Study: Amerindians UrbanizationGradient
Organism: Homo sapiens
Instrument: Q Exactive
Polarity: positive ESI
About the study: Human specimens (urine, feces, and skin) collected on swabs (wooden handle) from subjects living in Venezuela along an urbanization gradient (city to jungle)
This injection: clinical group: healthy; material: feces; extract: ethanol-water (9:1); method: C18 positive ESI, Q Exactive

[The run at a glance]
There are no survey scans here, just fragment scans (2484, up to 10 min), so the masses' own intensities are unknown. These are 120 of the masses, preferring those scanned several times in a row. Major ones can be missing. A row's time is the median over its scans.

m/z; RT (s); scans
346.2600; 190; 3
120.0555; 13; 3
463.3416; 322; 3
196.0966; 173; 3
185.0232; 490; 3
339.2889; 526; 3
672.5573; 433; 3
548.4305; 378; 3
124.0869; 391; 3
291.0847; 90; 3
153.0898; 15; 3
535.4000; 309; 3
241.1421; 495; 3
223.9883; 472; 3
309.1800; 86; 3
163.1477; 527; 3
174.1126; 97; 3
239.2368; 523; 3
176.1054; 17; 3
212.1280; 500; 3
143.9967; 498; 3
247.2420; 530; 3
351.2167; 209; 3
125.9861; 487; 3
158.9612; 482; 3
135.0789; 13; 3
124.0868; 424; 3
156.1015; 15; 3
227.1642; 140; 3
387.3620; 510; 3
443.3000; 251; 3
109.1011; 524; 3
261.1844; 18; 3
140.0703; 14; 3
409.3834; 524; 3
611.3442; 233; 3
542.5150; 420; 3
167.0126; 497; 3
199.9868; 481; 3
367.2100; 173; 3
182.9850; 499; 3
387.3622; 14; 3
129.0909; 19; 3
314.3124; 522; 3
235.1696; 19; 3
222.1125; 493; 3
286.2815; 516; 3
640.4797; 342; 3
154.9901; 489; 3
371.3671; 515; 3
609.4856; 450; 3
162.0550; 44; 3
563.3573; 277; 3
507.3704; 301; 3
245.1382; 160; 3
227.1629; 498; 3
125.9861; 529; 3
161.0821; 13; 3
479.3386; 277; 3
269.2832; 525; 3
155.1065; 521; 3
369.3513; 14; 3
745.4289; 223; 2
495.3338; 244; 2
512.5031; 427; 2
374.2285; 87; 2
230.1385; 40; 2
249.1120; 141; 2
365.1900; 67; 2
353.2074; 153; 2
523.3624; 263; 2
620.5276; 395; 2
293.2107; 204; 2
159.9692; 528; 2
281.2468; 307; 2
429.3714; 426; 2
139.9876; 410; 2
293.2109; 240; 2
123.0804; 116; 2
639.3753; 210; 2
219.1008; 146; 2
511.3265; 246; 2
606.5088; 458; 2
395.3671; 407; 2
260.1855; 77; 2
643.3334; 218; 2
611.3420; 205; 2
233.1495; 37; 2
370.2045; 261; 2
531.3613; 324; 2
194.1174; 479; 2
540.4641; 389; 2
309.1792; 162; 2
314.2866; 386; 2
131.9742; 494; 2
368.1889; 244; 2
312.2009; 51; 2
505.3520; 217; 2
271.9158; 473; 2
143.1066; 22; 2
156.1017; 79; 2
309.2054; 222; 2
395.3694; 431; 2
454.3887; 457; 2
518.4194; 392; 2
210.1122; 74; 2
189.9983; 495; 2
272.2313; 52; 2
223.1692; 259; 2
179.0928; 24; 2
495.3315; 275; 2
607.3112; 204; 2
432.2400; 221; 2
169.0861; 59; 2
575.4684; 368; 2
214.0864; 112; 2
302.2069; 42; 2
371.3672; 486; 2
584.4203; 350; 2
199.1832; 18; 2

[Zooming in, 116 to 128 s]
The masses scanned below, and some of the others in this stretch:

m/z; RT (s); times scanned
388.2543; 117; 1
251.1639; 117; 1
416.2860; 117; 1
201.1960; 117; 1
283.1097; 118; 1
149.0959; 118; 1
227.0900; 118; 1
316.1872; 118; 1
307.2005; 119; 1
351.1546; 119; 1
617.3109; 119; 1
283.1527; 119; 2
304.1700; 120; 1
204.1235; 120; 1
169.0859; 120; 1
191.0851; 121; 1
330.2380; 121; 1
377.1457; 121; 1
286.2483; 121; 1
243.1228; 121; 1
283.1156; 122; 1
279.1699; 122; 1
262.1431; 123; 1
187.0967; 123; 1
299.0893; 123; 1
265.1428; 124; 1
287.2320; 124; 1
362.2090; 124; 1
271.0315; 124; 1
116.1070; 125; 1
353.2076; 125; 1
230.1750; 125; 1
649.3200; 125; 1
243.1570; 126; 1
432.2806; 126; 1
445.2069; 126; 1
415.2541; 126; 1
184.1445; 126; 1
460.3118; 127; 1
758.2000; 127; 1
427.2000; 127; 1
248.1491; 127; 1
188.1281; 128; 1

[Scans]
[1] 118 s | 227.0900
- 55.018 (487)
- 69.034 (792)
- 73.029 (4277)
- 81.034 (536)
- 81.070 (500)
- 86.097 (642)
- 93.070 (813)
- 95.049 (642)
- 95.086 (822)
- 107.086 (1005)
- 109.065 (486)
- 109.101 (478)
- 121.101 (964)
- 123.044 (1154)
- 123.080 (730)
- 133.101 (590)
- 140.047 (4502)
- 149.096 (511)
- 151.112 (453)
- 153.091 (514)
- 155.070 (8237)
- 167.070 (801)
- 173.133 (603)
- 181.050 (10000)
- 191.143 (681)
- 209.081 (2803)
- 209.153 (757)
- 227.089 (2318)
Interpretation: Likely formula C11H14O5 ([M+H]+, ion C11H15O5+). Class: Organooxygen compounds.
Possible structures for C11H14O5 [M+H]+ (probability): COc1cc(C(=O)CCO)cc(OC)c1O, p=44%; COc1cc(C(=O)CCO)cc(CO)c1O, p=3%; none of these, p=53%
Peak assignments: m/z 55.018 C3H3O+ (loss of C8H12O4); m/z 69.034 C4H5O+ (loss of C7H10O4); m/z 73.029 C3H5O2+ (loss of C8H10O3); m/z 81.034 C5H5O+ (loss of C6H10O4); m/z 81.070 C6H9+ (loss of C5H6O5); m/z 93.070 C7H9+ (loss of C4H6O5); m/z 95.049 C6H7O+ (loss of C5H8O4); m/z 95.086 C7H11+ (loss of C4H4O5); m/z 107.086 C8H11+ (loss of C3H4O5); m/z 109.065 C7H9O+ (loss of C4H6O4); m/z 109.101 C8H13+ (loss of C3H2O5); m/z 123.044 C7H7O2+ (loss of C4H8O3); m/z 123.080 C8H11O+ (loss of C3H4O4); m/z 140.047 C7H8O3+•; m/z 149.096 C10H13O+ (loss of CH2O4); m/z 153.091 C9H13O2+ (loss of C2H2O3); m/z 155.070 C8H11O3+ (loss of C3H4O2); m/z 167.070 C9H11O3+ (loss of C2H4O2); m/z 181.050 C9H9O4+ (loss of C2H6O); m/z 209.081 C11H13O4+ (loss of H2O); m/z 227.089 precursor

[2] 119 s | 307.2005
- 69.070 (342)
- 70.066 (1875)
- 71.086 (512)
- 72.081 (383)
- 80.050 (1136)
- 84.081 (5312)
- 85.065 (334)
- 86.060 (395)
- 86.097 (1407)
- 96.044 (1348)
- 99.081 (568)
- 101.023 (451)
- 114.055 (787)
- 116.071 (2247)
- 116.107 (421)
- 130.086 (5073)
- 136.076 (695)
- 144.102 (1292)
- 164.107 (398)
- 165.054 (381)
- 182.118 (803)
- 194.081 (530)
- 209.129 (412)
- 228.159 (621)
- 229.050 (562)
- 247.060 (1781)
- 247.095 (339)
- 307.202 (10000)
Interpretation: Ion formula probably C17H27N2O3+. This ion alone may not settle the call.
Peak assignments: m/z 69.070 C5H9+; m/z 70.066 C4H8N+; m/z 71.086 C5H11+; m/z 72.081 C4H10N+; m/z 80.050 C5H6N+; m/z 84.081 C5H10N+; m/z 85.065 C5H9O+; m/z 86.060 C4H8NO+; m/z 86.097 C5H12N+; m/z 96.044 C5H6NO+; m/z 99.081 C6H11O+; m/z 101.023 C4H5O3+; m/z 114.055 C5H8NO2+ (loss of C12H19NO); m/z 116.071 C5H10NO2+ (loss of C12H17NO); m/z 116.107 C6H14NO+ (loss of C11H13NO2); m/z 130.086 C6H12NO2+ (loss of C11H15NO); m/z 136.076 C8H10NO+ (loss of C9H17NO2); m/z 144.102 C7H14NO2+ (loss of C10H13NO); m/z 164.107 C10H14NO+ (loss of C7H13NO2); m/z 165.054 C9H9O3+ (loss of C8H18N2); m/z 182.118 C10H16NO2+ (loss of C7H11NO); m/z 194.081 C10H12NO3+ (loss of C7H15N); m/z 209.129 C11H17N2O2+ (loss of C6H10O); m/z 228.159 C12H22NO3+ (loss of C5H5N); m/z 307.202 precursor

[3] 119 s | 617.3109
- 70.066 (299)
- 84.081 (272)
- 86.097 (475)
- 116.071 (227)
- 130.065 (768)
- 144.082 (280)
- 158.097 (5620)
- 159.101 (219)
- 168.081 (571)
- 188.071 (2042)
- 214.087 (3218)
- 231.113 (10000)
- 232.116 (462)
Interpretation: Ion formula probably C26H45N6O11+. This scan alone may not settle the call.
Peak assignments: m/z 86.097 C5H12N+; m/z 130.065 C9H8N+; m/z 158.097 C11H12N+; m/z 168.081 C12H10N+; m/z 188.071 C11H10NO2+; m/z 214.087 C13H12NO2+; m/z 231.113 C13H15N2O2+

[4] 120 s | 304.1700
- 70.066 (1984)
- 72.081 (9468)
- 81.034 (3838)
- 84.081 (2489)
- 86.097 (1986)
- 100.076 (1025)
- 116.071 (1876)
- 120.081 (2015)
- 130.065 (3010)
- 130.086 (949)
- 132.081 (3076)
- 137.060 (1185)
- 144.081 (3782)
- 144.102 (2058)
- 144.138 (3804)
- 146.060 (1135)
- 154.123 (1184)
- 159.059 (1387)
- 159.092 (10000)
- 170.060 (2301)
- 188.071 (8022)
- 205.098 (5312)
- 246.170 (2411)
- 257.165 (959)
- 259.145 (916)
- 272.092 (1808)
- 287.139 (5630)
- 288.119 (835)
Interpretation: Low-mass fragments fit 144.081 C10H10N+, 132.081 C9H10N+, 130.065 C9H8N+, 120.081 C8H10N+, 116.071 C5H10NO2+, 86.097 C5H12N+, 84.081 C5H10N+, 72.081 C4H10N+, 70.066 C4H8N+. Possible markers: 130.065 (indole methylene), 120.081 (phenylalanine immonium), 86.097 (leucine or isoleucine immonium). No formula scored well. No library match.

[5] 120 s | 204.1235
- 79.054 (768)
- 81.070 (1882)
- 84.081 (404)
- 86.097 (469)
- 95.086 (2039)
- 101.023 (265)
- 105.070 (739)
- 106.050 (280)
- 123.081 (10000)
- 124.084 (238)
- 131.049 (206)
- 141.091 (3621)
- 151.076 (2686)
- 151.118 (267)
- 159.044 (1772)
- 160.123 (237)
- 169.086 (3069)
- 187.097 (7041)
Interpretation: Composition C9H18NO4+; not identified further.
Peak assignments: m/z 79.054 C6H7+; m/z 81.070 C6H9+ (loss of C3H9NO4); m/z 95.086 C7H11+ (loss of C2H7NO4); m/z 105.070 C8H9+; m/z 123.081 C8H11O+; m/z 141.091 C8H13O2+ (loss of CH5NO2); m/z 151.076 C9H11O2+ (loss of 2 H2O + NH3); m/z 169.086 C9H13O3+ (loss of H2O + NH3); m/z 187.097 C9H15O4+ (loss of NH3)

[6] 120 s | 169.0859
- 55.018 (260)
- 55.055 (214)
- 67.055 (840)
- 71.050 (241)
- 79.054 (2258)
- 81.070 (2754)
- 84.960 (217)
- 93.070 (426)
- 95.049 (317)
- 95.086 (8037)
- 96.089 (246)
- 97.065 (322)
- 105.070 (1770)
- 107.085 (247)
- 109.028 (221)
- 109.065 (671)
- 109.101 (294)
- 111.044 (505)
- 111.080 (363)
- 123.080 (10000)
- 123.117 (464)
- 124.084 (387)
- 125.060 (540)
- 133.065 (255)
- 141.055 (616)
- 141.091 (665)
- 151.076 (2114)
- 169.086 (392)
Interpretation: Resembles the [M+H]+ spectrum of Terrein (CCCC1CC(=O)C(=O)C1=O, m/z 155.0703); the precursor differs by +CH2. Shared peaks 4, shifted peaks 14. So [M+H]+ of C9H12O3. Most simply one more CH2 (methylated form or homolog), position undetermined. The link is tentative.
Peak assignments: m/z 55.018 C3H3O+ (loss of C6H10O2); m/z 55.055 C4H7+ (loss of C5H6O3); m/z 67.055 C5H7+ (loss of C4H6O3); m/z 71.050 C4H7O+ (loss of C5H6O2); m/z 79.054 C6H7+ (loss of C3H6O3); m/z 81.070 C6H9+ (loss of C3H4O3); m/z 93.070 C7H9+ (loss of C2H4O3); m/z 95.049 C6H7O+ (loss of C3H6O2); m/z 95.086 C7H11+ (loss of C2H2O3); m/z 97.065 C6H9O+ (loss of C3H4O2); m/z 105.070 C8H9+ (loss of CH2O2 + H2O); m/z 107.085 C8H11+ (loss of CH2O3); m/z 109.028 C6H5O2+ (loss of C3H8O); m/z 109.065 C7H9O+ (loss of C2H4O2); m/z 111.044 C6H7O2+ (loss of C3H6O); m/z 111.080 C7H11O+ (loss of C2H2O2); m/z 123.080 C8H11O+ (loss of CH2O2); m/z 125.060 C7H9O2+ (loss of C2H4O); m/z 133.065 C9H9O+ (loss of 2 H2O); m/z 141.091 C8H13O2+ (loss of CO); m/z 151.076 C9H11O2+ (loss of H2O); m/z 169.086 precursor

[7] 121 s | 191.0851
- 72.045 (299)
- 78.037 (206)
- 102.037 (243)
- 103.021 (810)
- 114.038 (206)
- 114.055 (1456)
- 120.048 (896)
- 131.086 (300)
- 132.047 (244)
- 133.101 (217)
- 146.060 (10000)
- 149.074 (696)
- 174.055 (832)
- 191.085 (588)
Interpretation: Likely formula C7H14N2O2S ([M+H]+, ion C7H15N2O2S+). Much of the strong signal is not assigned to this ion.

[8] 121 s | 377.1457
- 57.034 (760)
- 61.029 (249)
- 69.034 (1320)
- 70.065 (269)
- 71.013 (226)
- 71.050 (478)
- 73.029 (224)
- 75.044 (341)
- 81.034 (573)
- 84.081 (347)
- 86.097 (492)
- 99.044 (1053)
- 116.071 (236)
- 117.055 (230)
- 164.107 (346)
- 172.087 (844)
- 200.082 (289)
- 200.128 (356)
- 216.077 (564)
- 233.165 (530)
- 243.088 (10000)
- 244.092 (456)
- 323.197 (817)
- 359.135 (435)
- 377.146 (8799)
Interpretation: [M+H]+, C17H20N4O6, Cc1cc2nc3c(O)nc(=O)nc-3n(CC(O)C(O)C(O)CO)c2cc1C, Riboflavin [level 2].
Peak assignments: m/z 57.034 C3H5O+; m/z 61.029 C2H5O2+; m/z 69.034 C4H5O+; m/z 71.013 C3H3O2+; m/z 71.050 C4H7O+; m/z 73.029 C3H5O2+; m/z 75.044 C3H7O2+; m/z 81.034 C5H5O+; m/z 99.044 C5H7O2+; m/z 117.055 C5H9O3+; m/z 172.087 C10H10N3+; m/z 200.082 C11H10N3O+ (loss of C6H11NO5); m/z 216.077 C11H10N3O2+ (loss of C6H11NO4); m/z 359.135 C17H19N4O5+ (loss of H2O); m/z 377.146 precursor

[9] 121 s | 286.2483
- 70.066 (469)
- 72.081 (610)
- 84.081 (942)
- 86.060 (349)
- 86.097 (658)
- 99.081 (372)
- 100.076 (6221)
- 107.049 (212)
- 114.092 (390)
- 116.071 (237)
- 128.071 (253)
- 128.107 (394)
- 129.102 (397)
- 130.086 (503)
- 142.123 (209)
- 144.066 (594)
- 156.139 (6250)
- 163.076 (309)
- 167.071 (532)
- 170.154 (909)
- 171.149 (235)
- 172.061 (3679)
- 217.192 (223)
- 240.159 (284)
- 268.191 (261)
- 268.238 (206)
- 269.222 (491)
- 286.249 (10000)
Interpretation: Likely formula C15H31N3O2 ([M+H]+, ion C15H32N3O2+).
Peak assignments: m/z 70.066 C4H8N+; m/z 72.081 C4H10N+; m/z 84.081 C5H10N+; m/z 86.060 C4H8NO+; m/z 86.097 C5H12N+; m/z 99.081 C6H11O+ (loss of C9H21N3O); m/z 100.076 C5H10NO+ (loss of C10H22N2O); m/z 114.092 C6H12NO+ (loss of C9H20N2O); m/z 128.071 C6H10NO2+ (loss of C9H22N2); m/z 128.107 C7H14NO+ (loss of C8H18N2O); m/z 129.102 C6H13N2O+ (loss of C9H19NO); m/z 130.086 C6H12NO2+ (loss of C9H20N2); m/z 156.139 C9H18NO+ (loss of C6H14N2O); m/z 170.154 C10H20NO+ (loss of C5H12N2O); m/z 269.222 C15H29N2O2+ (loss of NH3); m/z 286.249 precursor

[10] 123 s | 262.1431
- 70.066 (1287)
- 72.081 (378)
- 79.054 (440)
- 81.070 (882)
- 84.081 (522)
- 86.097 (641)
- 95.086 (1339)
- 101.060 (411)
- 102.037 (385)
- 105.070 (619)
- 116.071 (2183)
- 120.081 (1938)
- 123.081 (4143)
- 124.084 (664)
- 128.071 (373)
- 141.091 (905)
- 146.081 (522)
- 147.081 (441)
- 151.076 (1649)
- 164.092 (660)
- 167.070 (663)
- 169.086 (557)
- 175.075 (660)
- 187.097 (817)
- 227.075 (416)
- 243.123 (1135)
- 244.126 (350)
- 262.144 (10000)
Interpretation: Ion formula probably C15H20NO3+.
Peak assignments: m/z 70.066 C4H8N+ (loss of C11H12O3); m/z 72.081 C4H10N+ (loss of C11H10O3); m/z 79.054 C6H7+ (loss of C9H13NO3); m/z 81.070 C6H9+ (loss of C9H11NO3); m/z 84.081 C5H10N+ (loss of C10H10O3); m/z 86.097 C5H12N+ (loss of C10H8O3); m/z 95.086 C7H11+ (loss of C8H9NO3); m/z 101.060 C5H9O2+ (loss of C10H11NO); m/z 105.070 C8H9+ (loss of C7H11NO3); m/z 116.071 C5H10NO2+ (loss of C10H10O); m/z 120.081 C8H10N+ (loss of C7H10O3); m/z 123.081 C8H11O+ (loss of C7H9NO2); m/z 128.071 C6H10NO2+ (loss of C9H10O); m/z 141.091 C8H13O2+ (loss of C7H7NO); m/z 146.081 C6H12NO3+ (loss of C9H8); m/z 147.081 C10H11O+ (loss of C5H9NO2); m/z 151.076 C9H11O2+ (loss of C6H9NO); m/z 167.070 C9H11O3+ (loss of C6H9N); m/z 169.086 C9H13O3+ (loss of C6H7N); m/z 175.075 C11H11O2+ (loss of C4H9NO); m/z 262.144 precursor

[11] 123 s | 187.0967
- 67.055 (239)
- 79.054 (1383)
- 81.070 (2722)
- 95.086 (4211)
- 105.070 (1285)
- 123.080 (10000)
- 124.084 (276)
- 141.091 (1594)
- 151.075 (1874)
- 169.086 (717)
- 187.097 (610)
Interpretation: Composition C9H15O4+; not identified further.
Peak assignments: m/z 79.054 C6H7+ (loss of C3H8O4); m/z 81.070 C6H9+ (loss of C3H6O4); m/z 95.086 C7H11+ (loss of C2H4O4); m/z 105.070 C8H9+; m/z 123.080 C8H11O+ (loss of CH2O2 + H2O); m/z 141.091 C8H13O2+ (loss of CH2O2); m/z 151.075 C9H11O2+ (loss of 2 H2O); m/z 169.086 C9H13O3+ (loss of H2O); m/z 187.097 precursor

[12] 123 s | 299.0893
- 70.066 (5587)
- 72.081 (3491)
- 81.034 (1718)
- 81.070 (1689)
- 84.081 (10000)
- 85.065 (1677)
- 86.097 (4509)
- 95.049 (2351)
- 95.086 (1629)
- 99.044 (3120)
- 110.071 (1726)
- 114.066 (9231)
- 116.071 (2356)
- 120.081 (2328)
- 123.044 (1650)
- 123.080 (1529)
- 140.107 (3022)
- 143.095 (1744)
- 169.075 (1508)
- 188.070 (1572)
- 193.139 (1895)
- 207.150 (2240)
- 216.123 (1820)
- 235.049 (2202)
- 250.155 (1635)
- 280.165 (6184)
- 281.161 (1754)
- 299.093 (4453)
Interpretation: Low-mass fragments fit 120.081 C8H10N+, 116.071 C5H10NO2+, 95.086 C7H11+, 86.097 C5H12N+, 84.081 C5H10N+, 81.070 C6H9+, 72.081 C4H10N+, 70.066 C4H8N+. Possible markers: 120.081 (phenylalanine immonium), 86.097 (leucine or isoleucine immonium), 84.081 (lysine or pipecolate immonium). No formula scored well. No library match.

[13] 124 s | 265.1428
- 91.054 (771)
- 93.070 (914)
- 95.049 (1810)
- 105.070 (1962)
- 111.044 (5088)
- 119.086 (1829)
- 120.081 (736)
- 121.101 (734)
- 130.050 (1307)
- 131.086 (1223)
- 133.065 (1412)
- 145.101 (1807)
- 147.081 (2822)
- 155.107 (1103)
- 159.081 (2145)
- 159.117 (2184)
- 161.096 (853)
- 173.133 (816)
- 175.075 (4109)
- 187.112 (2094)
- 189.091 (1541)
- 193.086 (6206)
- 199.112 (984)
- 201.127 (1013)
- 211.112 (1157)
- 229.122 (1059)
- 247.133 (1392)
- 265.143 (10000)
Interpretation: The ion is best explained as C15H21O4+.
Peak assignments: m/z 91.054 C7H7+ (loss of C8H14O4); m/z 93.070 C7H9+ (loss of C8H12O4); m/z 95.049 C6H7O+ (loss of C9H14O3); m/z 105.070 C8H9+ (loss of C7H12O4); m/z 111.044 C6H7O2+ (loss of C9H14O2); m/z 119.086 C9H11+ (loss of C6H10O4); m/z 131.086 C10H11+ (loss of C5H10O4); m/z 133.065 C9H9O+ (loss of C6H12O3); m/z 145.101 C11H13+ (loss of C4H8O4); m/z 147.081 C10H11O+ (loss of C5H10O3); m/z 155.107 C9H15O2+ (loss of C6H6O2); m/z 159.081 C11H11O+ (loss of C4H10O3); m/z 159.117 C12H15+ (loss of C3H6O4); m/z 161.096 C11H13O+ (loss of C4H8O3); m/z 173.133 C13H17+ (loss of C2H4O4); m/z 175.075 C11H11O2+ (loss of C4H10O2); m/z 187.112 C13H15O+ (loss of C2H6O3); m/z 189.091 C12H13O2+ (loss of C3H8O2); m/z 193.086 C11H13O3+ (loss of C4H8O); m/z 199.112 C14H15O+; m/z 201.127 C14H17O+ (loss of CH2O2 + H2O); m/z 211.112 C15H15O+ (loss of 3 H2O); m/z 229.122 C15H17O2+ (loss of 2 H2O); m/z 247.133 C15H19O3+ (loss of H2O); m/z 265.143 precursor

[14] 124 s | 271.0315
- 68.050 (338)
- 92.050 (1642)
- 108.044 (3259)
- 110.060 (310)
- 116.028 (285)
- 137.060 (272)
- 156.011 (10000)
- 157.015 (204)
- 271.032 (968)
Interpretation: Neutral formula C9H10N4O2S2 ([M+H]+); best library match sulfamethizole, SMILES Cc1nnc(NS(=O)(=O)c2ccc(N)cc2)s1.
Peak assignments: m/z 92.050 C6H6N+ (piece *c1ccc(N)cc1); m/z 108.044 C6H6NO+ (loss of C3H5N3OS2); m/z 110.060 C6H8NO+ (loss of C3H3N3OS2); m/z 116.028 C3H6N3S+ (loss of C6H5NO2S); m/z 156.011 C6H6NO2S+ (piece *S(=O)(=O)c1ccc(N)cc1); m/z 271.032 precursor

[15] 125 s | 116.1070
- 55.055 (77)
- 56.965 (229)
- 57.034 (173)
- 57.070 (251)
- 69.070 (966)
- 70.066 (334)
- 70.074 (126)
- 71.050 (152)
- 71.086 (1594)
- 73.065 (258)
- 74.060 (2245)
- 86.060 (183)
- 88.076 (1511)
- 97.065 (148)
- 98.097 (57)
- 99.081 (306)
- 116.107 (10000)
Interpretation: Composition C6H14NO+; not identified further.
Peak assignments: m/z 57.034 C3H5O+ (loss of C3H9N); m/z 57.070 C4H9+ (loss of C2H5NO); m/z 69.070 C5H9+ (loss of CH5NO); m/z 70.066 C4H8N+ (loss of C2H6O); m/z 71.050 C4H7O+ (loss of C2H7N); m/z 71.086 C5H11+ (loss of CH3NO); m/z 73.065 C4H9O+ (loss of C2H5N); m/z 74.060 C3H8NO+ (loss of C3H6); m/z 86.060 C4H8NO+ (loss of C2H6); m/z 88.076 C4H10NO+ (loss of C2H4); m/z 99.081 C6H11O+ (loss of NH3); m/z 116.107 precursor

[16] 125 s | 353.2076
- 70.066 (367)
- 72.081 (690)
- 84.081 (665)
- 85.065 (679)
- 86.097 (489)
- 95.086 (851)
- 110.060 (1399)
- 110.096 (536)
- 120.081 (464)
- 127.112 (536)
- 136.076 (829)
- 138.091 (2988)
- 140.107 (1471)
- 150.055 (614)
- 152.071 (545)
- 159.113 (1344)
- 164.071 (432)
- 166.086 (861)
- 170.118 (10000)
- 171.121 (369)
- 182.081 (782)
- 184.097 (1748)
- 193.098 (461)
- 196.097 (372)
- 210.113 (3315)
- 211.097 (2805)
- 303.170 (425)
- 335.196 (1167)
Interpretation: Ion formula probably C18H29N2O5+.
Peak assignments: m/z 72.081 C4H10N+; m/z 84.081 C5H10N+; m/z 85.065 C5H9O+; m/z 86.097 C5H12N+; m/z 95.086 C7H11+; m/z 110.060 C6H8NO+; m/z 110.096 C7H12N+; m/z 120.081 C8H10N+; m/z 127.112 C8H15O+; m/z 136.076 C8H10NO+; m/z 138.091 C8H12NO+; m/z 140.107 C8H14NO+; m/z 150.055 C8H8NO2+; m/z 152.071 C8H10NO2+; m/z 159.113 C7H15N2O2+ (loss of C11H14O3); m/z 164.071 C9H10NO2+ (loss of C9H19NO3); m/z 166.086 C9H12NO2+ (loss of C9H17NO3); m/z 170.118 C9H16NO2+ (loss of C9H13NO3); m/z 182.081 C9H12NO3+ (loss of C9H17NO2); m/z 184.097 C9H14NO3+ (loss of C9H15NO2); m/z 193.098 C10H13N2O2+ (loss of C8H16O3); m/z 210.113 C11H16NO3+ (loss of C7H13NO2); m/z 211.097 C11H15O4+ (loss of C7H14N2O); m/z 303.170 C17H23N2O3+; m/z 335.196 C18H27N2O4+ (loss of H2O)

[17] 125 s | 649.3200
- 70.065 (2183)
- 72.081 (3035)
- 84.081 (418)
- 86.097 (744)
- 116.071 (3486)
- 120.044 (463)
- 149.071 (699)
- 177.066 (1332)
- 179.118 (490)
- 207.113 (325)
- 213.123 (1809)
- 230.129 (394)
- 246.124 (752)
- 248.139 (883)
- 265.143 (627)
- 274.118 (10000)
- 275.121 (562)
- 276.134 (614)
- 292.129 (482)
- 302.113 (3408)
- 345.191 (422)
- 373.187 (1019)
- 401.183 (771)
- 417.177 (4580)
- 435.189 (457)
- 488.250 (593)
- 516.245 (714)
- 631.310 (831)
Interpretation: Low-mass fragments fit 116.071 C5H10NO2+, 86.097 C5H12N+, 72.081 C4H10N+, 70.065 C4H8N+. Possible markers: 70.065 (proline immonium). No formula scored well. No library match.

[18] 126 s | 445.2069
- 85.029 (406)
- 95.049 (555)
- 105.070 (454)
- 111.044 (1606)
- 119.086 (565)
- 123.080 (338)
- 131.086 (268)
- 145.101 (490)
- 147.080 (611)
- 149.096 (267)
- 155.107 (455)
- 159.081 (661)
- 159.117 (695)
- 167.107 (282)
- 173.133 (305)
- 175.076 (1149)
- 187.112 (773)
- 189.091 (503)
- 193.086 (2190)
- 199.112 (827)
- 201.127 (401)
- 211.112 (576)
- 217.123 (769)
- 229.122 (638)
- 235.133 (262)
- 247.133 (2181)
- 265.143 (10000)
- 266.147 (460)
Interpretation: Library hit: CC(C=CC1(O)C2(C)COC1(C)CC(OC1OC(CO)C(O)C(O)C1O)C2)=CC(=O)O; C21H32O10; [M+H]+. Isomers are not excluded.
Peak assignments: m/z 85.029 C4H5O2+; m/z 95.049 C6H7O+; m/z 105.070 C8H9+; m/z 111.044 C6H7O2+; m/z 119.086 C9H11+; m/z 123.080 C8H11O+; m/z 131.086 C10H11+; m/z 145.101 C11H13+; m/z 147.080 C10H11O+; m/z 149.096 C10H13O+; m/z 159.081 C11H11O+; m/z 159.117 C12H15+; m/z 173.133 C13H17+; m/z 175.076 C11H11O2+; m/z 187.112 C13H15O+; m/z 189.091 C12H13O2+; m/z 193.086 C11H13O3+; m/z 199.112 C14H15O+; m/z 201.127 C14H17O+; m/z 211.112 C15H15O+; m/z 217.123 C14H17O2+; m/z 229.122 C15H17O2+; m/z 247.133 C15H19O3+ (loss of C6H14O7); m/z 265.143 C15H21O4+ (loss of C6H12O6)

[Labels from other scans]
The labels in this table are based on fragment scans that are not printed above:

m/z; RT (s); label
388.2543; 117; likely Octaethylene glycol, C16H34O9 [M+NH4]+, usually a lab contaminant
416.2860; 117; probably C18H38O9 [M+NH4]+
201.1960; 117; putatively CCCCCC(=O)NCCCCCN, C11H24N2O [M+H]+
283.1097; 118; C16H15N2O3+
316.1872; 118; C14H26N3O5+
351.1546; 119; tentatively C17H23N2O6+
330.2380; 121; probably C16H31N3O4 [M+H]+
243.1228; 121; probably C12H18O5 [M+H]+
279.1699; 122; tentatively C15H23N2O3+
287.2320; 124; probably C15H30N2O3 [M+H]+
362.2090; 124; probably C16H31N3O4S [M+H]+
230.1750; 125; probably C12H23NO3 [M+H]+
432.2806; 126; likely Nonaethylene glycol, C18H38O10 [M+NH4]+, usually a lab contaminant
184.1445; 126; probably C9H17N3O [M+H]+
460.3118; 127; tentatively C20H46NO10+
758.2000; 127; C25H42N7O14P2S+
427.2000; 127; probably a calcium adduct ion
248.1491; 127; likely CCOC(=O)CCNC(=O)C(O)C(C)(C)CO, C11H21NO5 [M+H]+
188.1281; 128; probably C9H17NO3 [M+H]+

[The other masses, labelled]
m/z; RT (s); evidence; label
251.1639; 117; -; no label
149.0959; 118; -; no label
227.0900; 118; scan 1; probably C11H14O5 [M+H]+
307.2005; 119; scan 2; tentatively C17H27N2O3+
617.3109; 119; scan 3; tentatively C26H45N6O11+
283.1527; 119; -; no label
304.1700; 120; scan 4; no label
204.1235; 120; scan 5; C9H18NO4+
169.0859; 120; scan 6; probably C9H12O3 [M+H]+
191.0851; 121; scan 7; probably C7H14N2O2S [M+H]+ (the spectrum may be mixed)
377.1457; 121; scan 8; putatively Riboflavin, C17H20N4O6 [M+H]+
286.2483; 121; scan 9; probably C15H31N3O2 [M+H]+
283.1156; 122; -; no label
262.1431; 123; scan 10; tentatively C15H20NO3+
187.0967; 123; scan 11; C9H15O4+
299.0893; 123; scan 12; no label
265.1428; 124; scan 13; C15H21O4+
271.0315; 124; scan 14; putatively sulfamethizole, C9H10N4O2S2 [M+H]+, often an added standard
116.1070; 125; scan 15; C6H14NO+
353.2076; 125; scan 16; tentatively C18H29N2O5+
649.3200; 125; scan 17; no label
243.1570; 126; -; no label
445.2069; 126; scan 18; putatively CC(C=CC1(O)C2(C)COC1(C)CC(OC1OC(CO)C(O)C(O)C1O)C2)=CC(=O)O or an isomer, C21H32O10 [M+H]+
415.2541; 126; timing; probably [M+H]+ of the molecule that gives 432.2806 (likely Nonaethylene glycol), usually a lab contaminant

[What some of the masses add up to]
- At 126 s, 2 masses probably come from one molecule, likely Nonaethylene glycol (C18H38O10), usually a lab contaminant: 432.2806 [M+NH4]+ and 415.2541 [M+H]+.